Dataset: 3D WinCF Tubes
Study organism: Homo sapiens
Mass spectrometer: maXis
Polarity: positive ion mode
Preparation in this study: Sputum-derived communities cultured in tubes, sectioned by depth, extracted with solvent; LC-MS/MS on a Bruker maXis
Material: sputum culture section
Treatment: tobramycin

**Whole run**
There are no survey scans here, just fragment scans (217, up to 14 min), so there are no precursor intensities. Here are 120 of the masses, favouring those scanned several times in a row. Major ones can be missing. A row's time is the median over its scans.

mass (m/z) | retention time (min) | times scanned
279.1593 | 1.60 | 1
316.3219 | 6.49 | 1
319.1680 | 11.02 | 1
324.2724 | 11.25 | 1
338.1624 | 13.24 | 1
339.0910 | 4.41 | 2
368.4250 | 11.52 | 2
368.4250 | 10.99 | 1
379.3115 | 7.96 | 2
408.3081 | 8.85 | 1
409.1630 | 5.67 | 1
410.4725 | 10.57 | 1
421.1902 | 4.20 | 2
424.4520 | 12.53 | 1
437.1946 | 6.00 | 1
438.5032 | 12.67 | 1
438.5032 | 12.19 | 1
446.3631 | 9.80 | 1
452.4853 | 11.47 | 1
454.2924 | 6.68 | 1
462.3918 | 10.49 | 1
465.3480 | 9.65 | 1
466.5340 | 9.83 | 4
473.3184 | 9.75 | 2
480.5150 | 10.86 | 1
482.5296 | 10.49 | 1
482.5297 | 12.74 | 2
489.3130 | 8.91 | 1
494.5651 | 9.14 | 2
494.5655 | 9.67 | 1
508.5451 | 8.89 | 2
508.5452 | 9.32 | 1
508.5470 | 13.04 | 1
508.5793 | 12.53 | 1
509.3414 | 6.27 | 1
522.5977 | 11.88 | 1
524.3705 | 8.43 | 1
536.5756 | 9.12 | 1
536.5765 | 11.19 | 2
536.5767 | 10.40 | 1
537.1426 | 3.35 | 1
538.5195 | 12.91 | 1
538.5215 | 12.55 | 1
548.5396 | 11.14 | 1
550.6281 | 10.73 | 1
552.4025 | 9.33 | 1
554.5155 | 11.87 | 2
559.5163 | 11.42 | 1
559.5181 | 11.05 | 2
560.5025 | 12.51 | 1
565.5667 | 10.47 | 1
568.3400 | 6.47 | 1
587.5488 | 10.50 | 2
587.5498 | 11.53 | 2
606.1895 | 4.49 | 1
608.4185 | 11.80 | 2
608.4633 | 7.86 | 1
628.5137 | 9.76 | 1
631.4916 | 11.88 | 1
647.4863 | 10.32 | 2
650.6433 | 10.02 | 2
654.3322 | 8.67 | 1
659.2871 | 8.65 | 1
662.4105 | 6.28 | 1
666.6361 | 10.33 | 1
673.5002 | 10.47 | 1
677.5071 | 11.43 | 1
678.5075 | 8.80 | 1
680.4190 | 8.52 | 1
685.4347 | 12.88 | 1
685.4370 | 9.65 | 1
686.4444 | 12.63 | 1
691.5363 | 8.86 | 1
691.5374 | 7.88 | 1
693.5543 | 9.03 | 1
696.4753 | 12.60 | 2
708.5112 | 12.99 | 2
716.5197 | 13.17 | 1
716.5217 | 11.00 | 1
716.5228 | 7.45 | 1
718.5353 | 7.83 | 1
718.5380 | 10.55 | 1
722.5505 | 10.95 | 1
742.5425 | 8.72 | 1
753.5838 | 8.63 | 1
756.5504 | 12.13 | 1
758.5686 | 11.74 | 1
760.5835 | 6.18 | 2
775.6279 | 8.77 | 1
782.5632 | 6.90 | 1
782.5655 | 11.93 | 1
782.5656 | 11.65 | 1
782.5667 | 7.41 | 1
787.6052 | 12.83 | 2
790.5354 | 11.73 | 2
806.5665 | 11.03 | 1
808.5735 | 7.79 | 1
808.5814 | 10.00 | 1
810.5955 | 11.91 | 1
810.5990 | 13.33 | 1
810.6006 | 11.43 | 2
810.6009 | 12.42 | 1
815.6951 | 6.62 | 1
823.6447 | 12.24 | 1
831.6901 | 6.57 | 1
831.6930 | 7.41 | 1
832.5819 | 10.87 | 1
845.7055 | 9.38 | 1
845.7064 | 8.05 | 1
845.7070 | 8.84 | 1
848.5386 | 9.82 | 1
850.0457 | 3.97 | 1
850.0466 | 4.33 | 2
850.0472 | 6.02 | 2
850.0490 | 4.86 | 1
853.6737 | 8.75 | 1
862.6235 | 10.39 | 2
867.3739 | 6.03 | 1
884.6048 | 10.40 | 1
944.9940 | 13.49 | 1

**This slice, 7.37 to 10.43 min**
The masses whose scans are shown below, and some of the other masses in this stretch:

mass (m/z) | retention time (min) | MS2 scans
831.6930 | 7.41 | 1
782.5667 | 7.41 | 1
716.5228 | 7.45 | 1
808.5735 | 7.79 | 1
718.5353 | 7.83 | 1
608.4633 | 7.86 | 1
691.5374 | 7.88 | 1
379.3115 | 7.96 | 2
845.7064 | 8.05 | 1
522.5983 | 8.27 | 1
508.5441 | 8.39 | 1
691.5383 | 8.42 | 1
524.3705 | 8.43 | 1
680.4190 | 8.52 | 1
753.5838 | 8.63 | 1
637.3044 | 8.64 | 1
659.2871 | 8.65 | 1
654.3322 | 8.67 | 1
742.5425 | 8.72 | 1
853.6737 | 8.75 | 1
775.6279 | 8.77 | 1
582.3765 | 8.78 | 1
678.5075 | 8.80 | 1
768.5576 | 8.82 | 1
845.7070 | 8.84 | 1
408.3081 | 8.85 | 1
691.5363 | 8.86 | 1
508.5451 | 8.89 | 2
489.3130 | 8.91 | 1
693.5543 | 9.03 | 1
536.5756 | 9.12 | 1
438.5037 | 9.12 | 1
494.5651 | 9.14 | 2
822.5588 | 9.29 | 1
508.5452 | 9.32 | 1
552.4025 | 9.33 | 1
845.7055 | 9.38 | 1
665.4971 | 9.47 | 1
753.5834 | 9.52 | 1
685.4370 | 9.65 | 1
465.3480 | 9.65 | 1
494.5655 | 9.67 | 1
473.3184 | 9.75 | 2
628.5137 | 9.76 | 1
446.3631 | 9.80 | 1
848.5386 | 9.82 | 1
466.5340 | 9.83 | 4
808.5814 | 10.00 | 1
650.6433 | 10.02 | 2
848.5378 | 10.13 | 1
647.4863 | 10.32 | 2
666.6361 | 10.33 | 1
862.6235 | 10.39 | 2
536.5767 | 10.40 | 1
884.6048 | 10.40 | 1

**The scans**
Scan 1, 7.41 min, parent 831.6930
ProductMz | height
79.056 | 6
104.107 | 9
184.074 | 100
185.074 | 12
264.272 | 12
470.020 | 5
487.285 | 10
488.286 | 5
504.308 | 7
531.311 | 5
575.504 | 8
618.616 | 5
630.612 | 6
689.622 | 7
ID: C47H96N2O7P+; most likely C47H95N2O7P as [M+H]+. No structure assigned. Class: Glycerophospholipids.
Peak formulas, by exact mass: 104.107 = C5H14NO+; 618.616 = C41H80NO2+; 630.612 = C42H80NO2+

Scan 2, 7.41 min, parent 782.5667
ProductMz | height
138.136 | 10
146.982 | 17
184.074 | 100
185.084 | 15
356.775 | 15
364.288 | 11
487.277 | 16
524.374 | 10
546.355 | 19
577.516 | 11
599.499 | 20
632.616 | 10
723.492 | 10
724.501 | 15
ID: C44H81NO8P+; most likely C44H80NO8P as [M+H]+. No structure assigned.
Peak formulas, by exact mass: 487.277 = C25H44O7P+; 524.374 = C26H55NO7P+; 546.355 = C28H53NO7P+; 577.516 = C37H69O4+; 599.499 = C39H67O4+ loss of C5H14NO4P; 723.492 = C41H72O8P+ loss of C3H9N

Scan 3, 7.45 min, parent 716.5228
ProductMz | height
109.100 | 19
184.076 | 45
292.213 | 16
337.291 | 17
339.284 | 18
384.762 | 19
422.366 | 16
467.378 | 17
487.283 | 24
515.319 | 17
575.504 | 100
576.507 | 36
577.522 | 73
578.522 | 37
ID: Ion formula probably C39H75NO8P+.

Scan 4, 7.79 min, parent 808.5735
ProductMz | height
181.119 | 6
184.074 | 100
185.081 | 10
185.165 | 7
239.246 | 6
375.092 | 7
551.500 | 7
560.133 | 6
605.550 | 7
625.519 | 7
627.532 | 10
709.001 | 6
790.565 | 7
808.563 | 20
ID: Ion formula probably C42H83NO11P+.
Chance of each structure for C42H82NO11P [M+H]+: CCCCCCCCCCCCCCCC(=O)OCC(COP(=O)([O-])OCC[N+](C)(C)C)OC(=O)CCCCCCCC1OOC(CCCCCCCC)O1: 0.45; other: 0.55
Peak formulas, by exact mass: 185.081 = C9H13O4+; 551.500 = C35H67O4+; 605.550 = C39H73O4+; 627.532 = C41H71O4+; 808.563 = C42H83NO11P+ (precursor)

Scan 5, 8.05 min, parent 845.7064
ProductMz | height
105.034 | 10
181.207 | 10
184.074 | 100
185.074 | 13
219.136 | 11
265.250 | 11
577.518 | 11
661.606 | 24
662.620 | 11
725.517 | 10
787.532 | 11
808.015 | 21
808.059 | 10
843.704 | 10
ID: Tentatively the lipid PC O-40:2 (C48H94NO7P, [M+NH4]+). This scan alone may not settle the call.
Peak formulas, by exact mass: 105.034 = C7H5O+; 219.136 = C14H19O2+; 265.250 = C18H33O+

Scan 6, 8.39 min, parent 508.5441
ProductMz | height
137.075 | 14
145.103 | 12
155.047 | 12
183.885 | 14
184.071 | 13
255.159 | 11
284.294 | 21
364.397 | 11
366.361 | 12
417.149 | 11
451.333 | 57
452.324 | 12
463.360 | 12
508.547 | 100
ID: Ion formula probably C34H70NO+. This scan alone may not settle the call. Some main peaks are unassigned, so the spectrum may be mixed.

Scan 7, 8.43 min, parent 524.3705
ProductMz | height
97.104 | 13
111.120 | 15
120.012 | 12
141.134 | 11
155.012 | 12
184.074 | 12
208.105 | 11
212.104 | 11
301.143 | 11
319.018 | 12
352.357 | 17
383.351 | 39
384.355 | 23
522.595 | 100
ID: Ion formula probably C26H55NO7P+.

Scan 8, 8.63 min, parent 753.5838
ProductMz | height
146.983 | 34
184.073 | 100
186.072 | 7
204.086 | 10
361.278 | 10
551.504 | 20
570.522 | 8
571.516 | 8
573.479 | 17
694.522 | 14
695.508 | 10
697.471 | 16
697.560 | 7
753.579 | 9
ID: Ion formula probably C43H82N2O6P+. This scan alone may not settle the call.
Peak formulas, by exact mass: 146.983 = C4H4O4P+; 570.522 = C38H68NO2+ loss of C5H14NO4P; 695.508 = C39H72N2O6P+ loss of C4H10; 697.560 = C40H78N2O5P+ loss of C3H4O

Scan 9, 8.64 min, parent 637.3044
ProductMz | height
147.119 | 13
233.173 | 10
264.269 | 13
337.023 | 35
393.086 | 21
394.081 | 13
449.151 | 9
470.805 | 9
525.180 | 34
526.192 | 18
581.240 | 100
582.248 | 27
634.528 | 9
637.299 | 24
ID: Neutral losses: C4H8 to 581.240. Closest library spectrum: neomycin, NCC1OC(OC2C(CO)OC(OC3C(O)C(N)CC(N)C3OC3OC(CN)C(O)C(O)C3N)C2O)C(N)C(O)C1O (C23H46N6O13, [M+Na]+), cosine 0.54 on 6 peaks; too weak to name it.

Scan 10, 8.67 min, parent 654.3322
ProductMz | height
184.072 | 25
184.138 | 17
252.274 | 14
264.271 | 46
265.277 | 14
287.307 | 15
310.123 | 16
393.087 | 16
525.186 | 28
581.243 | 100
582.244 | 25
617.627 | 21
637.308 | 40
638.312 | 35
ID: Ion formula probably C33H54NO8P2+. The call may need more than this one scan.

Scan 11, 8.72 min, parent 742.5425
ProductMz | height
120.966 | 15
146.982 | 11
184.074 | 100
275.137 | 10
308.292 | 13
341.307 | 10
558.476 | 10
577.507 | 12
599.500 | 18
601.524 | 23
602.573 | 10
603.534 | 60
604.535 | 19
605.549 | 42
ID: Ion formula probably C41H77NO8P+.
Peak formulas, by exact mass: 146.982 = C4H4O4P+; 308.292 = C20H38NO+; 599.500 = C39H67O4+; 603.534 = C39H71O4+ loss of C2H6NO4P; 605.549 = C39H73O4+ loss of C2H4NO4P

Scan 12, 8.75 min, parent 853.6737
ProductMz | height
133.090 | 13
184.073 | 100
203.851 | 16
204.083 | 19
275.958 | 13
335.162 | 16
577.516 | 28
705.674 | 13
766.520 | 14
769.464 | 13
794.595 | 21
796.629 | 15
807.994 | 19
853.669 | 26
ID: Ion formula probably C49H94N2O7P+. This scan alone may not settle the call.

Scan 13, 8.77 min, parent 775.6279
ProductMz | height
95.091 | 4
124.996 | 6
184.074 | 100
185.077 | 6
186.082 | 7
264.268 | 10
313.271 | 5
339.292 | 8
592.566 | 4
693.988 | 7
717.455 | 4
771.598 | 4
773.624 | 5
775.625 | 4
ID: Ion formula probably C43H88N2O7P+.
Peak formulas, by exact mass: 264.268 = C18H34N+; 313.271 = C19H37O3+; 592.566 = C38H74NO3+ loss of C5H14NO4P; 775.625 = C43H88N2O7P+ (precursor)

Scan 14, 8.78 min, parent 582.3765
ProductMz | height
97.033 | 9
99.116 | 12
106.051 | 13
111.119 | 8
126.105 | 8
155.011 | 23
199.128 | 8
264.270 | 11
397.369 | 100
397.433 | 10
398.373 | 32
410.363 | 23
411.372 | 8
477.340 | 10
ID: Probably LPS 22:0, C28H56NO9P, as [M+H]+.
Peak formulas, by exact mass: 99.116 = C7H15+; 264.270 = C18H34N+; 397.369 = C25H49O3+ loss of C3H8NO6P; 410.363 = C25H48NO3+ loss of C3H9O6P

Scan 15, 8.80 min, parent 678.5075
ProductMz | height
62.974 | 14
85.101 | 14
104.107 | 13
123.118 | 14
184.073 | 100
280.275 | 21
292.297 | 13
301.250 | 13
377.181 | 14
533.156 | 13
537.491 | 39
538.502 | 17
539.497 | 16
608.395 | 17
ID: Ion formula probably C36H73NO8P+. Class: Glycerophospholipids.
Peak formulas, by exact mass: 85.101 = C6H13+; 104.107 = C5H14NO+; 292.297 = C20H38N+; 301.250 = C21H33O+

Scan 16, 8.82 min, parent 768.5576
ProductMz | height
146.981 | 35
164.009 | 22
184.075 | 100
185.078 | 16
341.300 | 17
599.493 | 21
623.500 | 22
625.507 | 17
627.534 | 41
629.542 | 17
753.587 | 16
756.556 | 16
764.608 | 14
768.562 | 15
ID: Ion formula probably C43H79NO8P+. Class: Glycerophospholipids.
Peak formulas, by exact mass: 164.009 = C4H7NO4P+; 627.534 = C41H71O4+ loss of C2H8NO4P

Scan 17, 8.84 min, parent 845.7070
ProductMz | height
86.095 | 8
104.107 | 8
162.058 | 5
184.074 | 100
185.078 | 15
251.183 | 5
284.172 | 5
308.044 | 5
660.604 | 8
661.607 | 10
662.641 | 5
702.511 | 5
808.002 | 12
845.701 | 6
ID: Tentatively the lipid PC O-40:2 (C48H94NO7P, [M+NH4]+).
Peak formulas, by exact mass: 86.095 = C5H12N+; 104.107 = C5H14NO+; 660.604 = C39H83NO4P+ loss of C9H15NO3; 662.641 = C43H84NO3+ loss of C5H14NO4P; 845.701 = C48H98N2O7P+ (precursor)

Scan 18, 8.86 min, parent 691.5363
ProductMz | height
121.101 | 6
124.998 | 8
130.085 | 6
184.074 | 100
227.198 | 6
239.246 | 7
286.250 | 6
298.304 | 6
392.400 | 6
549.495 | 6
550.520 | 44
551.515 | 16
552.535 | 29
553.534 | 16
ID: Ion formula probably C37H76N2O7P+.
Peak formulas, by exact mass: 121.101 = C9H13+; 124.998 = C4HN2O3+; 130.085 = C6H12NO2+; 227.198 = C14H27O2+; 239.246 = C15H31N2+; 286.250 = C20H32N+; 550.520 = C35H68NO3+ loss of C2H8NO4P; 551.515 = C34H67N2O3+ loss of C3H9O4P; 552.535 = C35H70NO3+ loss of C2H6NO4P

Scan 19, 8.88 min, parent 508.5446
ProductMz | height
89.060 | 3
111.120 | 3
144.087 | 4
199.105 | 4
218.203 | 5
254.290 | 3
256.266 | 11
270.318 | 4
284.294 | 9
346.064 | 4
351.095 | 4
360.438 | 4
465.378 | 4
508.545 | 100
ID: Ion formula probably C34H70NO+. This scan alone may not settle the call.

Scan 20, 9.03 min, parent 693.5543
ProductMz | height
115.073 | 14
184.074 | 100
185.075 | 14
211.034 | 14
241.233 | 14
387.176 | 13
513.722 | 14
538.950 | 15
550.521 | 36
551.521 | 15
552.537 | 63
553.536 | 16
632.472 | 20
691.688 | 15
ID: Ion formula probably C37H78N2O7P+.
Peak formulas, by exact mass: 550.521 = C35H68NO3+

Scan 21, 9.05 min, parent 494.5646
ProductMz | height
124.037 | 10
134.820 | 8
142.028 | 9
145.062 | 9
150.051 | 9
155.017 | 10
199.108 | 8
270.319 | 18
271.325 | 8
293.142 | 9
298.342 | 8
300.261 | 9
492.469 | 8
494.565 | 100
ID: Ion formula probably C34H72N+. This scan alone may not settle the call.

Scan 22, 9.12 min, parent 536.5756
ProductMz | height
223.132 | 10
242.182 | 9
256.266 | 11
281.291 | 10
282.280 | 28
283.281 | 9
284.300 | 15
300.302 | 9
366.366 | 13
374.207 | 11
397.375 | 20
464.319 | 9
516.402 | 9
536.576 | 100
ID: Ion formula probably C36H74NO+.

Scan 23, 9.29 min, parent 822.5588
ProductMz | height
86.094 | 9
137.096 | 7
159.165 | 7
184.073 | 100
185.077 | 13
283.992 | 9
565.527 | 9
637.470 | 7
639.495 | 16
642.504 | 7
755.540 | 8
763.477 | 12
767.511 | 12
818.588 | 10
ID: Tentatively the lipid PC 38:6;O (C46H80NO9P, [M+H]+). This scan alone may not settle the call.
Peak formulas, by exact mass: 137.096 = C9H13O+; 283.992 = C10H7NO7P+; 565.527 = C40H69O+

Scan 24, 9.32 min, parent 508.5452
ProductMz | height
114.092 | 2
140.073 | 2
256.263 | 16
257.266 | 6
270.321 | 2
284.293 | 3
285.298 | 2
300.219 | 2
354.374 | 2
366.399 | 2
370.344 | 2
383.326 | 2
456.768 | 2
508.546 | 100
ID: C34H70NO+; most likely C34H69NO as [M+H]+. No structure assigned.

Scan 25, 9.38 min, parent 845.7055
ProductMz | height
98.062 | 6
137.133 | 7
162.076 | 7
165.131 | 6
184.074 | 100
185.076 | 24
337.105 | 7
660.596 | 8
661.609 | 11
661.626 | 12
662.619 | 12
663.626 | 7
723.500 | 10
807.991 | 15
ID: Tentatively the lipid PC O-40:2 (C48H94NO7P, [M+NH4]+). This scan alone may not settle the call.
Peak formulas, by exact mass: 162.076 = C6H12NO4+

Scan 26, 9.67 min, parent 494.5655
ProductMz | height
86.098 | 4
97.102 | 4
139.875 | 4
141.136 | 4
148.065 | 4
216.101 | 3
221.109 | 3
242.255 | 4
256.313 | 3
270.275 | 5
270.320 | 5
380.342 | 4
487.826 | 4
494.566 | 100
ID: Ion formula probably C34H72N+. This scan alone may not settle the call.

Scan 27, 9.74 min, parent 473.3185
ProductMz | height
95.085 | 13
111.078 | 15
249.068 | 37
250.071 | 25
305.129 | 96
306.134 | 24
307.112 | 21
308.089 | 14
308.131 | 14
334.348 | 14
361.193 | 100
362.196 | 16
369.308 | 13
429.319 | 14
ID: The ion is C29H46O3P+. This scan alone may not settle the call.

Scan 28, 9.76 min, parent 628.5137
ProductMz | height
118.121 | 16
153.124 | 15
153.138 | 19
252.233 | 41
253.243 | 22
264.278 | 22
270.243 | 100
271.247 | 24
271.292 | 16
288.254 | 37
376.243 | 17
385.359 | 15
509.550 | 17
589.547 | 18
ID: Ion formula probably C36H70NO7+.

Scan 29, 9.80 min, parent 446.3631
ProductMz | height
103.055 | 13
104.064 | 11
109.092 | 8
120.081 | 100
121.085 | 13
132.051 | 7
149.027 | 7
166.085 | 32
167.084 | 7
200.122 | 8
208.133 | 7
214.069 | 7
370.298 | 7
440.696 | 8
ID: C28H48NO3+; most likely C28H47NO3 as [M+H]+. No structure assigned. Class: Carboxylic acids and derivatives.
Peak formulas, by exact mass: 103.055 = C8H7+; 120.081 = C8H10N+; 166.085 = C9H12NO2+; 167.084 = C13H11+; 208.133 = C12H18NO2+

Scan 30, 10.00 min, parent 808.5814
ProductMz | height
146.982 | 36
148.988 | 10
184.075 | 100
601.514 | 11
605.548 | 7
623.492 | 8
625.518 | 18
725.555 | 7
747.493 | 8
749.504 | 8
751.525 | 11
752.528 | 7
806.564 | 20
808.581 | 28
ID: C46H83NO8P+; most likely C46H82NO8P as [M+H]+. No structure assigned.
Peak formulas, by exact mass: 146.982 = C4H4O4P+; 605.548 = C39H73O4+; 749.504 = C43H74O8P+ loss of C3H9N; 751.525 = C43H76O8P+ loss of C3H7N; 808.581 = C46H83NO8P+ (precursor)

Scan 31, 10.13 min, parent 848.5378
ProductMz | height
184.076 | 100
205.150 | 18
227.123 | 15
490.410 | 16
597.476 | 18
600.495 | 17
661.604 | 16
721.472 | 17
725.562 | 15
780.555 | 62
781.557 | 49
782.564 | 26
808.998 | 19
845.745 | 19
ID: Ion formula probably C45H80NNaO10P+. This ion alone may not settle the call.

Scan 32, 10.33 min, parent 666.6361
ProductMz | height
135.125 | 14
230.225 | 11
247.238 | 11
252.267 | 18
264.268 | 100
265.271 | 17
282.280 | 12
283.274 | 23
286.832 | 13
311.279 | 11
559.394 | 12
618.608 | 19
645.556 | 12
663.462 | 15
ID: Probably Cer 42:1;O3, C42H83NO4, as [M+H]+.
Peak formulas, by exact mass: 252.267 = C17H34N+; 264.268 = C18H34N+; 282.280 = C18H36NO+

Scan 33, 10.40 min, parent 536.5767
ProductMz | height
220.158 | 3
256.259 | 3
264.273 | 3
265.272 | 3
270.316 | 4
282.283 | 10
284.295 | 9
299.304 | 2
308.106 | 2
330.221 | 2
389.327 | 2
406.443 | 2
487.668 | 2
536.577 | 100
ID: Ion formula probably C36H74NO+. This scan alone may not settle the call.

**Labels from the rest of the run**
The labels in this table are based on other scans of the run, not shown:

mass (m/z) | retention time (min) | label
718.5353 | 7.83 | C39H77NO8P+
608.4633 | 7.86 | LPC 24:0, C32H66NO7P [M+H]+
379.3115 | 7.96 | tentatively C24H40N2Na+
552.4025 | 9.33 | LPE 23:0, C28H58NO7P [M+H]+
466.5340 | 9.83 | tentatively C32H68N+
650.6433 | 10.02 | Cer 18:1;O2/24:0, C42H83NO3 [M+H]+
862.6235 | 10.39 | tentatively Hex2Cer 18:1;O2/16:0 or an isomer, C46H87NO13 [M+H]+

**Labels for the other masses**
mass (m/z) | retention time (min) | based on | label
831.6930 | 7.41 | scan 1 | probably C47H95N2O7P [M+H]+
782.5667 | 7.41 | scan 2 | probably C44H80NO8P [M+H]+
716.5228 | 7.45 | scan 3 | tentatively C39H75NO8P+
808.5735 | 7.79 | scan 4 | tentatively C42H83NO11P+
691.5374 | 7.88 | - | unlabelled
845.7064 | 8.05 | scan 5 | tentatively PC O-40:2, C48H94NO7P [M+NH4]+
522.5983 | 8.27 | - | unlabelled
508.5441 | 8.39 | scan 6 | tentatively C34H70NO+ (the spectrum may be mixed)
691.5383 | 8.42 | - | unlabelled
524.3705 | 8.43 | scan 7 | tentatively C26H55NO7P+
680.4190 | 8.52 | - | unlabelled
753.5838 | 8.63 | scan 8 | tentatively C43H82N2O6P+
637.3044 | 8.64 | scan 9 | unlabelled
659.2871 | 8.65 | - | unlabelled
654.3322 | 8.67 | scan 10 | tentatively C33H54NO8P2+
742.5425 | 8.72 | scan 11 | tentatively C41H77NO8P+
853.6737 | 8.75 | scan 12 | tentatively C49H94N2O7P+
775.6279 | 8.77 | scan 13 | tentatively C43H88N2O7P+
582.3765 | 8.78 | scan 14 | likely LPS 22:0, C28H56NO9P [M+H]+
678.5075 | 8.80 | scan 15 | tentatively C36H73NO8P+
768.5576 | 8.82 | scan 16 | tentatively C43H79NO8P+
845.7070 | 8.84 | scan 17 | tentatively PC O-40:2, C48H94NO7P [M+NH4]+
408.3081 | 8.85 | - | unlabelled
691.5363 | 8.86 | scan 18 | tentatively C37H76N2O7P+
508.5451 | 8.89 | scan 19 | tentatively C34H70NO+
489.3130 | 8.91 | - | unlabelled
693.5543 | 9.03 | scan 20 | tentatively C37H78N2O7P+
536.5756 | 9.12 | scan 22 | tentatively C36H74NO+
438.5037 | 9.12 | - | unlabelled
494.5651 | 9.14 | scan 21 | tentatively C34H72N+
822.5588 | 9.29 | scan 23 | tentatively PC 38:6;O, C46H80NO9P [M+H]+
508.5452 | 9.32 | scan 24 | probably C34H69NO [M+H]+
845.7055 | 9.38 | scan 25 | tentatively PC O-40:2, C48H94NO7P [M+NH4]+
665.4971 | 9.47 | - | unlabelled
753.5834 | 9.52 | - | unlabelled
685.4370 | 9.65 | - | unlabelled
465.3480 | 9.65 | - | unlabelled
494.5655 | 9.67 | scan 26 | tentatively C34H72N+
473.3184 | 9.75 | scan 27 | probably C29H46O3P+
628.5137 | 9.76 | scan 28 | tentatively C36H70NO7+
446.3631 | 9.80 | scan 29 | probably C28H47NO3 [M+H]+
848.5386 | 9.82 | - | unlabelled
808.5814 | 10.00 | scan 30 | probably C46H82NO8P [M+H]+
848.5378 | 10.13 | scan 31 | tentatively C45H80NNaO10P+
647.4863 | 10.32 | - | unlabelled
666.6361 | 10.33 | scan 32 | likely Cer 42:1;O3, C42H83NO4 [M+H]+
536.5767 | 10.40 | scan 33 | tentatively C36H74NO+
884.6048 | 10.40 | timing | probably [M+Na]+ of the molecule that gives 862.6235 (tentatively Hex2Cer 18:1;O2/16:0 or an isomer)

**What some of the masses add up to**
- At 10.39 min, 2 masses probably come from one molecule, tentatively Hex2Cer 18:1;O2/16:0 or an isomer (C46H87NO13): 862.6235 [M+H]+ and 884.6048 [M+Na]+.